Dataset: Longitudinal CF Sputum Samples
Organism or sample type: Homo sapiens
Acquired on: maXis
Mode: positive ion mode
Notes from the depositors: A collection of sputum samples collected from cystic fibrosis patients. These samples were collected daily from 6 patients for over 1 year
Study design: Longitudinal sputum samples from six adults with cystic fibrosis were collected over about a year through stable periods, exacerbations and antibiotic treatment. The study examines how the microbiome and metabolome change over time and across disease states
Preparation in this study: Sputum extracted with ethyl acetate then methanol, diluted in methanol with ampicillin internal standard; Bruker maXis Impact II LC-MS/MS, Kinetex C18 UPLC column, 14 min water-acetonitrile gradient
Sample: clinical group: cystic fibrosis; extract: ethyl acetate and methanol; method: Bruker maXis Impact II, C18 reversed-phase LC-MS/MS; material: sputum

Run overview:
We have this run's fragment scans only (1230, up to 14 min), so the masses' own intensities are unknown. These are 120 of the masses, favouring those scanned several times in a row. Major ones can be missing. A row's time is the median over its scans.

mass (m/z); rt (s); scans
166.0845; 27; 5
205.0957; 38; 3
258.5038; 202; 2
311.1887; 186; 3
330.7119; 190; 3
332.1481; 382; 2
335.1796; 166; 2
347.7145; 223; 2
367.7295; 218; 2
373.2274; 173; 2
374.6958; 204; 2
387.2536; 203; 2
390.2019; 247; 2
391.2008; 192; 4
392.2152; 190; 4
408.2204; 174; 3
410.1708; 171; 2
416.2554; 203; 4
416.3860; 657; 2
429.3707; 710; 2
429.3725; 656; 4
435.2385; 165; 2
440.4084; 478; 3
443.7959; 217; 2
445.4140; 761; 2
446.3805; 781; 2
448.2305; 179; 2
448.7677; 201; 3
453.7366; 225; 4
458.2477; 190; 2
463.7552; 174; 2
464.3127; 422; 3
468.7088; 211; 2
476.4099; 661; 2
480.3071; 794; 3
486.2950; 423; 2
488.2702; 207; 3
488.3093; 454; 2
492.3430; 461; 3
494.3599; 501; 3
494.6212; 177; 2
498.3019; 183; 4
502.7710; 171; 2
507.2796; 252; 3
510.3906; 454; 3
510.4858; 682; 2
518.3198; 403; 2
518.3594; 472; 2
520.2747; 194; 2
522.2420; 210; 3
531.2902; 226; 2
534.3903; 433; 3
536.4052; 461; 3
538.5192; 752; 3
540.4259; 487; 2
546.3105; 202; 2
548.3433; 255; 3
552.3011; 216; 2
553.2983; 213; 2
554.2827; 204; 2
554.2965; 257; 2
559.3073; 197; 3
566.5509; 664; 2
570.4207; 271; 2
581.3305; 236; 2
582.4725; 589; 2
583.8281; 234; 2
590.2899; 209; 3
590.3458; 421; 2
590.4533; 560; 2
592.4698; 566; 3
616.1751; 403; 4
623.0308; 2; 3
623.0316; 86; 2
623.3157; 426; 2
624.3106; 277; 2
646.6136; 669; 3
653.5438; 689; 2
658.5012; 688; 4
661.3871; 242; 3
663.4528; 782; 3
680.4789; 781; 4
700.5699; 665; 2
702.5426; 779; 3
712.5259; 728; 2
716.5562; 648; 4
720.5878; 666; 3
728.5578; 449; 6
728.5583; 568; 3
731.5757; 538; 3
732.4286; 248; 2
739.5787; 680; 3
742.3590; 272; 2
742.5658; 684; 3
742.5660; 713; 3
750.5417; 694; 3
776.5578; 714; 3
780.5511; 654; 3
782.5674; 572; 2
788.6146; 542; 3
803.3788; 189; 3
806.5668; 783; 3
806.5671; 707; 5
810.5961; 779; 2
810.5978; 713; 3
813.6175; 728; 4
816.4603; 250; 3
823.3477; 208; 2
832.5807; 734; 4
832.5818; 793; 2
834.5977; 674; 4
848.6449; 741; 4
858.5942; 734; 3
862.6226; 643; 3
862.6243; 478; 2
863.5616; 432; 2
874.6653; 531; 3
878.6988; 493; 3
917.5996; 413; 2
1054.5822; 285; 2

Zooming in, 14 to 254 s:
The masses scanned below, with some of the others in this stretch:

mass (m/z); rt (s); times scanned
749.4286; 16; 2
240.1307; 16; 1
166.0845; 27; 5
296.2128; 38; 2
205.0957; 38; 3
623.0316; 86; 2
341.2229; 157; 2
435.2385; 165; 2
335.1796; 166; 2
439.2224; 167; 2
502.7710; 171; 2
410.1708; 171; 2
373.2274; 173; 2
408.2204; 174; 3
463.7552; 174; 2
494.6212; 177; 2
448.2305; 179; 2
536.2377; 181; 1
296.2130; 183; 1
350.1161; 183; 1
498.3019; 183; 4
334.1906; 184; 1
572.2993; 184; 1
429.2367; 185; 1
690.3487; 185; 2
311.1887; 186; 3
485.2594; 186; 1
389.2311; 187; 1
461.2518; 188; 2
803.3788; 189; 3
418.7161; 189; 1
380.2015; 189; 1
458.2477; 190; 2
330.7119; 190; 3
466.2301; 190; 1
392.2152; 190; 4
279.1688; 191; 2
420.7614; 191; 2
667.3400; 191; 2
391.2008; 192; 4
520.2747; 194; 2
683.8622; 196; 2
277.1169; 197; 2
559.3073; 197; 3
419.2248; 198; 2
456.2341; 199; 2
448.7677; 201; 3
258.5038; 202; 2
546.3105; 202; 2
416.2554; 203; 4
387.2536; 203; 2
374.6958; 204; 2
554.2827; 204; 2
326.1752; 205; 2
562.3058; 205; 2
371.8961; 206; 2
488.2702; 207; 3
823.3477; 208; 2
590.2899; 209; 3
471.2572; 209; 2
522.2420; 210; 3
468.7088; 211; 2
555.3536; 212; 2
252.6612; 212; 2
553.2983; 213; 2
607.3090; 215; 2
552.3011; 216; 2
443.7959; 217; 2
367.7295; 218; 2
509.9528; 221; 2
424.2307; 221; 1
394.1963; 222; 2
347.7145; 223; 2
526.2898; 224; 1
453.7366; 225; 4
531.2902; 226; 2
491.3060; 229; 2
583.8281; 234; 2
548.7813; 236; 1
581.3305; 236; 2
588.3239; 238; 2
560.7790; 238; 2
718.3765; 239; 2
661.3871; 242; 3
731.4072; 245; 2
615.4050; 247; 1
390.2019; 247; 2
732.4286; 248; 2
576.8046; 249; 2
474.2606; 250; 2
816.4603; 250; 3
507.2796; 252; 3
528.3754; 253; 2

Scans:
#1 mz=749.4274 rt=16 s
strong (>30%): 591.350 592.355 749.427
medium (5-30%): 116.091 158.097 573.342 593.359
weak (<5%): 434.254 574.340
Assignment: Best formula C43H53FN8O3 as [M+H]+; not identified further.
Fragment ions: 749.427: precursor; 158.097: C8H13FNO+

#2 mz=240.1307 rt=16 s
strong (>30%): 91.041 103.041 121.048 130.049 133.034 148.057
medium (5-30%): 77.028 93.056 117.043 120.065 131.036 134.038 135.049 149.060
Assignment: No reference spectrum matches. No confident formula. Small ions: 130.049 C5H8NO3+, 120.065 C4H10NO3+.

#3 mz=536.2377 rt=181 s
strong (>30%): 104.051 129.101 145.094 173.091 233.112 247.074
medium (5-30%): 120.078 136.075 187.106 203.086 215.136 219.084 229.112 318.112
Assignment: Ion formula probably C21H38N5O9S+. Estimated probability 0.50.
Fragment ions: 318.112: C14H22O6S+•; 233.112: C9H17N2O5+; 219.084: C9H15O6+; 203.086: C13H15S+; 187.106: C8H15N2O3+; 173.091: C7H13N2O3+; 136.075: C8H10NO+; 129.101: C6H13N2O+

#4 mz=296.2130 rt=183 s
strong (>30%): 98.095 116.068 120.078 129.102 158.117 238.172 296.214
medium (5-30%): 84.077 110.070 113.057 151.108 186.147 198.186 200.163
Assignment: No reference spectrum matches. No confident formula. Small ions: 98.095 C6H12N+.

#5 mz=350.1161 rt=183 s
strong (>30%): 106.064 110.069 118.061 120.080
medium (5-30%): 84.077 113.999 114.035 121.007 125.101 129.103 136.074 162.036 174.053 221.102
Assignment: [M+H]+ of C16H19N3O4S; a weak lead is Ampicillin, CC1(C)SC2C(NC(=O)C(N)c3ccccc3)C(=O)N2C1C(=O)O or something close to it. Estimated probability 0.58. Class: Lactams.
Fragment ions: 221.102: C12H15NO3+•; 174.053: C10H8NO2+ (loss of C6H12N2O2S); 162.036: C9H8NS+ (loss of C7H12N2O4); 136.074: C8H10NO+; 120.080: C8H10N+; 118.061: C3H8N3O2+; 113.999: C4H4NOS+; 106.064: C7H8N+

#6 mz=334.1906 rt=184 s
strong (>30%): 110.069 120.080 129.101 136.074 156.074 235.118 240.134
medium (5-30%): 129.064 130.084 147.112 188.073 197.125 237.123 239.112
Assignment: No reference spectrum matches. No confident formula. Small ions: 129.064 C5H9N2O2+, 120.080 C8H10N+. Possible markers: 120.080 (phenylalanine immonium).

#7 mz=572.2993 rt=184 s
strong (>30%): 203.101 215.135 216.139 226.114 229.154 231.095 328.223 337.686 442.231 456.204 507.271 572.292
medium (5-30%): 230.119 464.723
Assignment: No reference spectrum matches. No confident formula.

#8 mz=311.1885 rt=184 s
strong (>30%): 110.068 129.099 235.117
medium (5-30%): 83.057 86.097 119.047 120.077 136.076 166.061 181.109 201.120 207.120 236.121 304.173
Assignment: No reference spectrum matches. No confident formula. Small ions: 86.097 C5H12N+. Possible markers: 86.097 (leucine or isoleucine immonium).

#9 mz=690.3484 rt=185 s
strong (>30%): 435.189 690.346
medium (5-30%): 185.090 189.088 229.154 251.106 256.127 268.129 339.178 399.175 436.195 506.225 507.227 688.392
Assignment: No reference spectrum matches. No confident formula.

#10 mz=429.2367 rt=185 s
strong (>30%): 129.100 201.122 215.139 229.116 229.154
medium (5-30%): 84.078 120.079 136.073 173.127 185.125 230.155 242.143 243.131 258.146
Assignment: Ion formula probably C24H33N2O5+. Estimated probability 0.59.
Fragment ions: 258.146: C16H20NO2+ (loss of C8H13NO3); 243.131: C11H19N2O4+ (loss of C13H14O); 229.154: C11H21N2O3+; 229.116: C10H17N2O4+; 201.122: C9H17N2O3+; 173.127: C8H17N2O2+; 129.100: C6H13N2O+

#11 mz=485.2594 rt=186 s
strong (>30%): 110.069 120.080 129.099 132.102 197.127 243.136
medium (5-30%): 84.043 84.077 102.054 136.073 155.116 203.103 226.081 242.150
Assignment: Ion formula probably C22H37N4O8+. This scan alone may not settle the call. Estimated probability 0.64.
Fragment ions: 243.136: C16H19O2+; 226.081: C9H12N3O4+; 203.103: C11H13N3O+•; 197.127: C10H17N2O2+; 155.116: C8H15N2O+; 136.073: C6H8N4+•; 132.102: C6H14NO2+; 120.080: C8H10N+; 110.069: C5H8N3+; 102.054: C4H8NO2+; 84.043: C4H6NO+

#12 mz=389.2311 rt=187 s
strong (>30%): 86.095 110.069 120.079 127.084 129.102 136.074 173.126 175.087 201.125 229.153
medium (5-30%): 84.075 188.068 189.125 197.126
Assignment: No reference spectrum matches. No confident formula. Small ions: 129.102 C6H13N2O+, 86.095 C5H12N+. Possible markers: 86.095 (leucine or isoleucine immonium).

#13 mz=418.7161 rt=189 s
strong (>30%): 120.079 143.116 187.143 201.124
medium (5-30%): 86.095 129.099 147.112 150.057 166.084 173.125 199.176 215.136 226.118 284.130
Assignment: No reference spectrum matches. No confident formula. Small ions: 120.079 C8H10N+, 86.095 C5H12N+. Possible markers: 120.079 (phenylalanine immonium), 86.095 (leucine or isoleucine immonium).

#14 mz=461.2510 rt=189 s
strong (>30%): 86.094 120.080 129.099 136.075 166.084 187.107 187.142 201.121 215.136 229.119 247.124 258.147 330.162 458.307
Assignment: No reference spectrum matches. No confident formula. Small ions: 136.075 C8H10NO+, 120.080 C8H10N+. Possible markers: 136.075 (tyrosine immonium), 120.080 (phenylalanine immonium).

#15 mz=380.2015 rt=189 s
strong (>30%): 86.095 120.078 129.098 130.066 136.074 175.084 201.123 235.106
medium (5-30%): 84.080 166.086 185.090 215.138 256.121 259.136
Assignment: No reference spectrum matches. No confident formula. Small ions: 166.086 C9H12NO2+, 86.095 C5H12N+, 84.080 C5H10N+. Possible markers: 86.095 (leucine or isoleucine immonium), 84.080 (lysine or pipecolate immonium).

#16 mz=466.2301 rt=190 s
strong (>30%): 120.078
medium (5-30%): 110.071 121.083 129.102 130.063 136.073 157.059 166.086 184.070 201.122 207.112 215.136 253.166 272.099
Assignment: C21H32N5O7+; most likely C21H31N5O7 as [M+H]+. No structure assigned. This scan alone may not settle the call. Estimated probability 0.81.
Possible structures for C21H31N5O7 [M+H]+ (probability): CC(C)C(NC(=O)C(Cc1ccccc1)NC(=O)C(CO)NC(=O)C(N)CC(N)=O)C(=O)O (in silico): 0.11; none of these: 0.89
Fragment ions: 253.166: C14H23NO3+•; 207.112: C11H15N2O2+; 201.122: C9H17N2O3+; 166.086: C9H12NO2+; 157.059: C6H9N2O3+; 130.063: C9H8N+; 129.102: C6H13N2O+; 110.071: C5H8N3+

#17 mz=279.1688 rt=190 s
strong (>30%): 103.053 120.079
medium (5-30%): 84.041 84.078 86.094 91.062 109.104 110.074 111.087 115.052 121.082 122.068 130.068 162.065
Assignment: C15H23N2O3+; most likely C15H22N2O3 as [M+H]+. No structure assigned. Estimated probability 0.88. Class: Carboxylic acids and derivatives.
Possible structures for C15H22N2O3 [M+H]+ (probability): H-Phe-Leu-OH, CC(C)CC(NC(=O)C(N)Cc1ccccc1)C(=O)O: 0.19; Phenylalanylisoleucine, CCC(C)C(NC(=O)C(N)Cc1ccccc1)C(=O)O: 0.04; none of these: 0.77
Fragment ions: 120.079: C8H10N+ (loss of C7H13NO3); 103.053: C8H7+ (loss of C7H16N2O3)

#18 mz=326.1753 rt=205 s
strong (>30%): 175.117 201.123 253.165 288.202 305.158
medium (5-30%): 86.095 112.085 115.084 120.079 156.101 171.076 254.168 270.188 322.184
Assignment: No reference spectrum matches. No confident formula. Small ions: 86.095 C5H12N+. Possible markers: 86.095 (leucine or isoleucine immonium).

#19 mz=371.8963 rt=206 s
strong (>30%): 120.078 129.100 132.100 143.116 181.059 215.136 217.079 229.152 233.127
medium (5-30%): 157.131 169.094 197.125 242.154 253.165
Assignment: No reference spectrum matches. No confident formula.

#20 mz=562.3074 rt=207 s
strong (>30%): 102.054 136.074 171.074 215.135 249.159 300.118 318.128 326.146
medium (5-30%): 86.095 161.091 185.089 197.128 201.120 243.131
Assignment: Ion formula probably C24H44N5O10+. Estimated probability 0.72.
Fragment ions: 326.146: C15H22N2O6+•; 318.128: C12H20N3O7+; 249.159: C14H21N2O2+; 243.131: C11H19N2O4+; 197.128: C10H17N2O2+; 185.089: C6H11N5O2+•; 171.074: C5H9N5O2+•; 161.091: C6H13N2O3+; 136.074: C8H10NO+; 102.054: C4H8NO2+; 86.095: C5H12N+

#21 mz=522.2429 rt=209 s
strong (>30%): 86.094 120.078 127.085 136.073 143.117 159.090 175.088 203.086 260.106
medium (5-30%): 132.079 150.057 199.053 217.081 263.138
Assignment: Ion formula probably C21H40N5O6S2+. Estimated probability 0.69.
Fragment ions: 263.138: C14H19N2O3+; 175.088: C7H15N2OS+; 159.090: C10H11N2+; 150.057: C5H12NO2S+; 143.117: C7H15N2O+; 136.073: C6H8N4+•; 132.079: C9H10N+

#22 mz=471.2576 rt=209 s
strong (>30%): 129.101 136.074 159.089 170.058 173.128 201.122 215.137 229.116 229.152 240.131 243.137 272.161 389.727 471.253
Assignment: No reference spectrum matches. No confident formula.

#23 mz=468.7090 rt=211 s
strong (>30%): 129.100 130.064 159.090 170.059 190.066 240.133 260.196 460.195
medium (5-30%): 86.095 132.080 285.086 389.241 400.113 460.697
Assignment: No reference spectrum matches. No confident formula. Small ions: 159.090 C10H11N2+, 132.080 C9H10N+, 130.064 C9H8N+, 86.095 C5H12N+. Possible markers: 159.090 (tryptophan immonium), 130.064 (indole methylene), 86.095 (leucine or isoleucine immonium).

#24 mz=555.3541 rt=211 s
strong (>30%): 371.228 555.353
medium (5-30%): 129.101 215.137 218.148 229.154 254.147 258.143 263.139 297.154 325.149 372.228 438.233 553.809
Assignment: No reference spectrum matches. No confident formula.

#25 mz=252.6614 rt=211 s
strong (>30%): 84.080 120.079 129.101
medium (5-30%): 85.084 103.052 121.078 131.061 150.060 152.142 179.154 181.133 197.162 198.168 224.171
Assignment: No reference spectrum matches. No confident formula.

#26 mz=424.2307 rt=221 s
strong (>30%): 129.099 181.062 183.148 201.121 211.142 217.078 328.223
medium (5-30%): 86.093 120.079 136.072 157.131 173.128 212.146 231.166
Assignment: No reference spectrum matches. No confident formula.

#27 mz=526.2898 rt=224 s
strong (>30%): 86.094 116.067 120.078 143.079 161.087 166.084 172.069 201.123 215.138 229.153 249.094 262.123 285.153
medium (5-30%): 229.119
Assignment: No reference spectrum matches. No confident formula. Small ions: 172.069 C6H10N3O3+.

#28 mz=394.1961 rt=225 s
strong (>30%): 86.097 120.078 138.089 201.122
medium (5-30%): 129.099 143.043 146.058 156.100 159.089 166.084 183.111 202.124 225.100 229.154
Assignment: C19H28N3O6+; most likely C19H27N3O6 as [M+H]+. No structure assigned. Estimated probability 0.91.
Possible structures for C19H27N3O6 [M+H]+ (probability): Glu-Val-Phe, CC(C)C(NC(=O)C(N)CCC(=O)O)C(=O)NC(Cc1ccccc1)C(=O)O: 0.14; Asp-Leu-Phe, CC(C)CC(NC(=O)C(N)CC(=O)O)C(=O)NC(Cc1ccccc1)C(=O)O: 0.10; Leu-Asp-Phe, CC(C)CC(N)C(=O)NC(CC(=O)O)C(=O)NC(Cc1ccccc1)C(=O)O: 0.09; Asp-Ile-Phe, CCC(C)C(NC(=O)C(N)CC(=O)O)C(=O)NC(Cc1ccccc1)C(=O)O: 0.08; none of these: 0.59
Fragment ions: 229.154: C11H21N2O3+ (loss of C8H7NO3); 201.122: C9H17N2O3+ (loss of C10H11NO3); 183.111: C9H15N2O2+; 166.084: C9H12NO2+; 156.100: C8H14NO2+; 146.058: C9H8NO+; 143.043: C5H7N2O3+

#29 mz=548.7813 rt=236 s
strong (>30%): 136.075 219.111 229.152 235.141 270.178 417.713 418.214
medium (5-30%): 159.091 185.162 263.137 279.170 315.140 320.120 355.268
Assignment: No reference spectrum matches. No confident formula. Small ions: 136.075 C8H10NO+. Possible markers: 136.075 (tyrosine immonium).

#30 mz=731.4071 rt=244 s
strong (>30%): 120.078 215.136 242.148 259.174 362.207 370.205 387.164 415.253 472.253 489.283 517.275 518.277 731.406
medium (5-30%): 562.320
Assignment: C35H55N8O9+; most likely C35H54N8O9 as [M+H]+. No structure assigned. This scan alone may not settle the call. Estimated probability 0.75.
Fragment ions: 731.406: precursor; 259.174: C11H23N4O3+; 242.148: C11H20N3O3+

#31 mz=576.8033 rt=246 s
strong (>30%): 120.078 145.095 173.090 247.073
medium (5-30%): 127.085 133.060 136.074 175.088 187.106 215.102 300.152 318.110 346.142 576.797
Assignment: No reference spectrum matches. No confident formula. Small ions: 145.095 C6H13N2O2+.

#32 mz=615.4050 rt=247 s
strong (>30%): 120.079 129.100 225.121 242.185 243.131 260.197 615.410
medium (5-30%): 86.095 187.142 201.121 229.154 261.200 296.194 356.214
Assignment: Ion formula probably C29H55N6O8+. Estimated probability 0.58.
Possible structures for C29H54N6O8 [M+H]+ (probability): CCC(C)C(N)C(=O)NC(CCC(=O)O)C(=O)NC(C(=O)NC(CCCCN)C(=O)NC(C(=O)O)C(C)CC)C(C)CC (in silico): 0.11; CC(C)CC(N)C(=O)NC(CCC(=O)O)C(=O)NC(CC(C)C)C(=O)NC(CC(C)C)C(=O)NC(CCCCN)C(=O)O: 0.04; none of these: 0.85
Fragment ions: 615.410: precursor; 296.194: C15H26N3O3+; 242.185: C12H24N3O2+; 229.154: C11H21N2O3+; 225.121: C11H17N2O3+; 187.142: C9H19N2O2+; 129.100: C6H13N2O+

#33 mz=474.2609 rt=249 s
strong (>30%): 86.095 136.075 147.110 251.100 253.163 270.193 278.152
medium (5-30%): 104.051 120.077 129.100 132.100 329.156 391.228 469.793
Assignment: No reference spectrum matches. No confident formula. Small ions: 86.095 C5H12N+. Possible markers: 86.095 (leucine or isoleucine immonium).

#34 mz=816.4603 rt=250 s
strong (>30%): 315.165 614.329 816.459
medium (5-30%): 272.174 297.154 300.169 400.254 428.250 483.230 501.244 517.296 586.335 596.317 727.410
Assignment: Ion formula probably C39H62N9O10+. Estimated probability 0.52.
Fragment ions: 816.459: precursor; 727.410: C36H55N8O8+ (loss of C3H7NO2); 300.169: C17H22N3O2+; 272.174: C16H22N3O+

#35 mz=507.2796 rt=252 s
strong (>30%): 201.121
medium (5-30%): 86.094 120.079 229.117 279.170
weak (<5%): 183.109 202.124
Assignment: [M+H]+ of C25H38N4O7; a weak lead is CC(C)CC(NC(=O)C(NC(=O)C(N)CCC(=O)O)C(C)C)C(=O)NC(Cc1ccccc1)C(=O)O or something close to it. Estimated probability 0.52. Class: Polypeptides.
Fragment ions: 229.117: C10H17N2O4+; 201.121: C9H17N2O3+

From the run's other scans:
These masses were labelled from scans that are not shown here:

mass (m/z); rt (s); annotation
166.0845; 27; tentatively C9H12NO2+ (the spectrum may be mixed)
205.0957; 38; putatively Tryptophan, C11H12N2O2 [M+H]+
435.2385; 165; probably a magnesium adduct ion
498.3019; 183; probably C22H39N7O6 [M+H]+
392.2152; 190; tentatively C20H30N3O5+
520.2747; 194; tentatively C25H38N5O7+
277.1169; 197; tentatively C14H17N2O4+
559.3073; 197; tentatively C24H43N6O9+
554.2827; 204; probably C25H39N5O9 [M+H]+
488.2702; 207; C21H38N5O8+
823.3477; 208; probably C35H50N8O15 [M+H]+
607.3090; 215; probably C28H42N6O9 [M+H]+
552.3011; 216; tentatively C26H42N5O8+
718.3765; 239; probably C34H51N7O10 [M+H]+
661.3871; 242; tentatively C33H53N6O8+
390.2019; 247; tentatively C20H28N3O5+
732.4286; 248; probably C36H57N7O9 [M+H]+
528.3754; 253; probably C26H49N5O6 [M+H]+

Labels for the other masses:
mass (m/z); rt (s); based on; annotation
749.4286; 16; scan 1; probably C43H53FN8O3 [M+H]+
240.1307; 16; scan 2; unlabelled
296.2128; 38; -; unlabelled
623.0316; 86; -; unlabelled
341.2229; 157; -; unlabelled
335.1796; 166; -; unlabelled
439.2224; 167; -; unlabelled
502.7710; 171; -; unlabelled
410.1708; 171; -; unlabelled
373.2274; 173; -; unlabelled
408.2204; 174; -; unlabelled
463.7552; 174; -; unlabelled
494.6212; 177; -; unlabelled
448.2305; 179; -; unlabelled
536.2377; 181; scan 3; tentatively C21H38N5O9S+
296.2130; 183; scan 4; unlabelled
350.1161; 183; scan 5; tentatively Ampicillin or an isomer, C16H19N3O4S [M+H]+
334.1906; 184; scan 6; unlabelled
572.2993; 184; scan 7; unlabelled
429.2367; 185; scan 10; tentatively C24H33N2O5+
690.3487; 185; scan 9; unlabelled
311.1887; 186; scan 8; unlabelled
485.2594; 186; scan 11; tentatively C22H37N4O8+
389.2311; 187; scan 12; unlabelled
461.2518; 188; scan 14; unlabelled
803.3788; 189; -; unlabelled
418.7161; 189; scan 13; unlabelled
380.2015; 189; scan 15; unlabelled
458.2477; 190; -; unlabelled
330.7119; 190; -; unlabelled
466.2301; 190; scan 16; probably C21H31N5O7 [M+H]+
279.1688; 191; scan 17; probably C15H22N2O3 [M+H]+
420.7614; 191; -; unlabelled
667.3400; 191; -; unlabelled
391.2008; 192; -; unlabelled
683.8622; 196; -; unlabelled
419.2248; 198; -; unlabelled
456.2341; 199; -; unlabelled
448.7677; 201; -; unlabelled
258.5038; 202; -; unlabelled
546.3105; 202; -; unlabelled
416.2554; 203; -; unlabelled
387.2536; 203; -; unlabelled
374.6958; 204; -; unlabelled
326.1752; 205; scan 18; unlabelled
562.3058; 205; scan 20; tentatively C24H44N5O10+
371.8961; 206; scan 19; unlabelled
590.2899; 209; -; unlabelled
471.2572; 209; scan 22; unlabelled
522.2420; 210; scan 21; tentatively C21H40N5O6S2+
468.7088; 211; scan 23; unlabelled
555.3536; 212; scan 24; unlabelled
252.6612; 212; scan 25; unlabelled
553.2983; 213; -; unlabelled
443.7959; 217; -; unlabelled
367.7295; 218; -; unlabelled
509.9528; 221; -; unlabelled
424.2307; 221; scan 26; unlabelled
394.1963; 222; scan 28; probably C19H27N3O6 [M+H]+
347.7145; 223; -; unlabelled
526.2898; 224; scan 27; unlabelled
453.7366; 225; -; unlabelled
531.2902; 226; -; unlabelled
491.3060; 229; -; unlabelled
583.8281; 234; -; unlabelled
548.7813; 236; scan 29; unlabelled
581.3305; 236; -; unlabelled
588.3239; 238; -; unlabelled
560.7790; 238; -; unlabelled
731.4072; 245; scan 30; probably C35H54N8O9 [M+H]+
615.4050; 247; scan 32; tentatively C29H55N6O8+
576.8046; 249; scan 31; unlabelled
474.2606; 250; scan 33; unlabelled
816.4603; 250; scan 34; tentatively C39H62N9O10+
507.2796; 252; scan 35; tentatively CC(C)CC(NC(=O)C(NC(=O)C(N)CCC(=O)O)C(C)C)C(=O)NC(Cc1ccccc1)C(=O)O or an isomer, C25H38N4O7 [M+H]+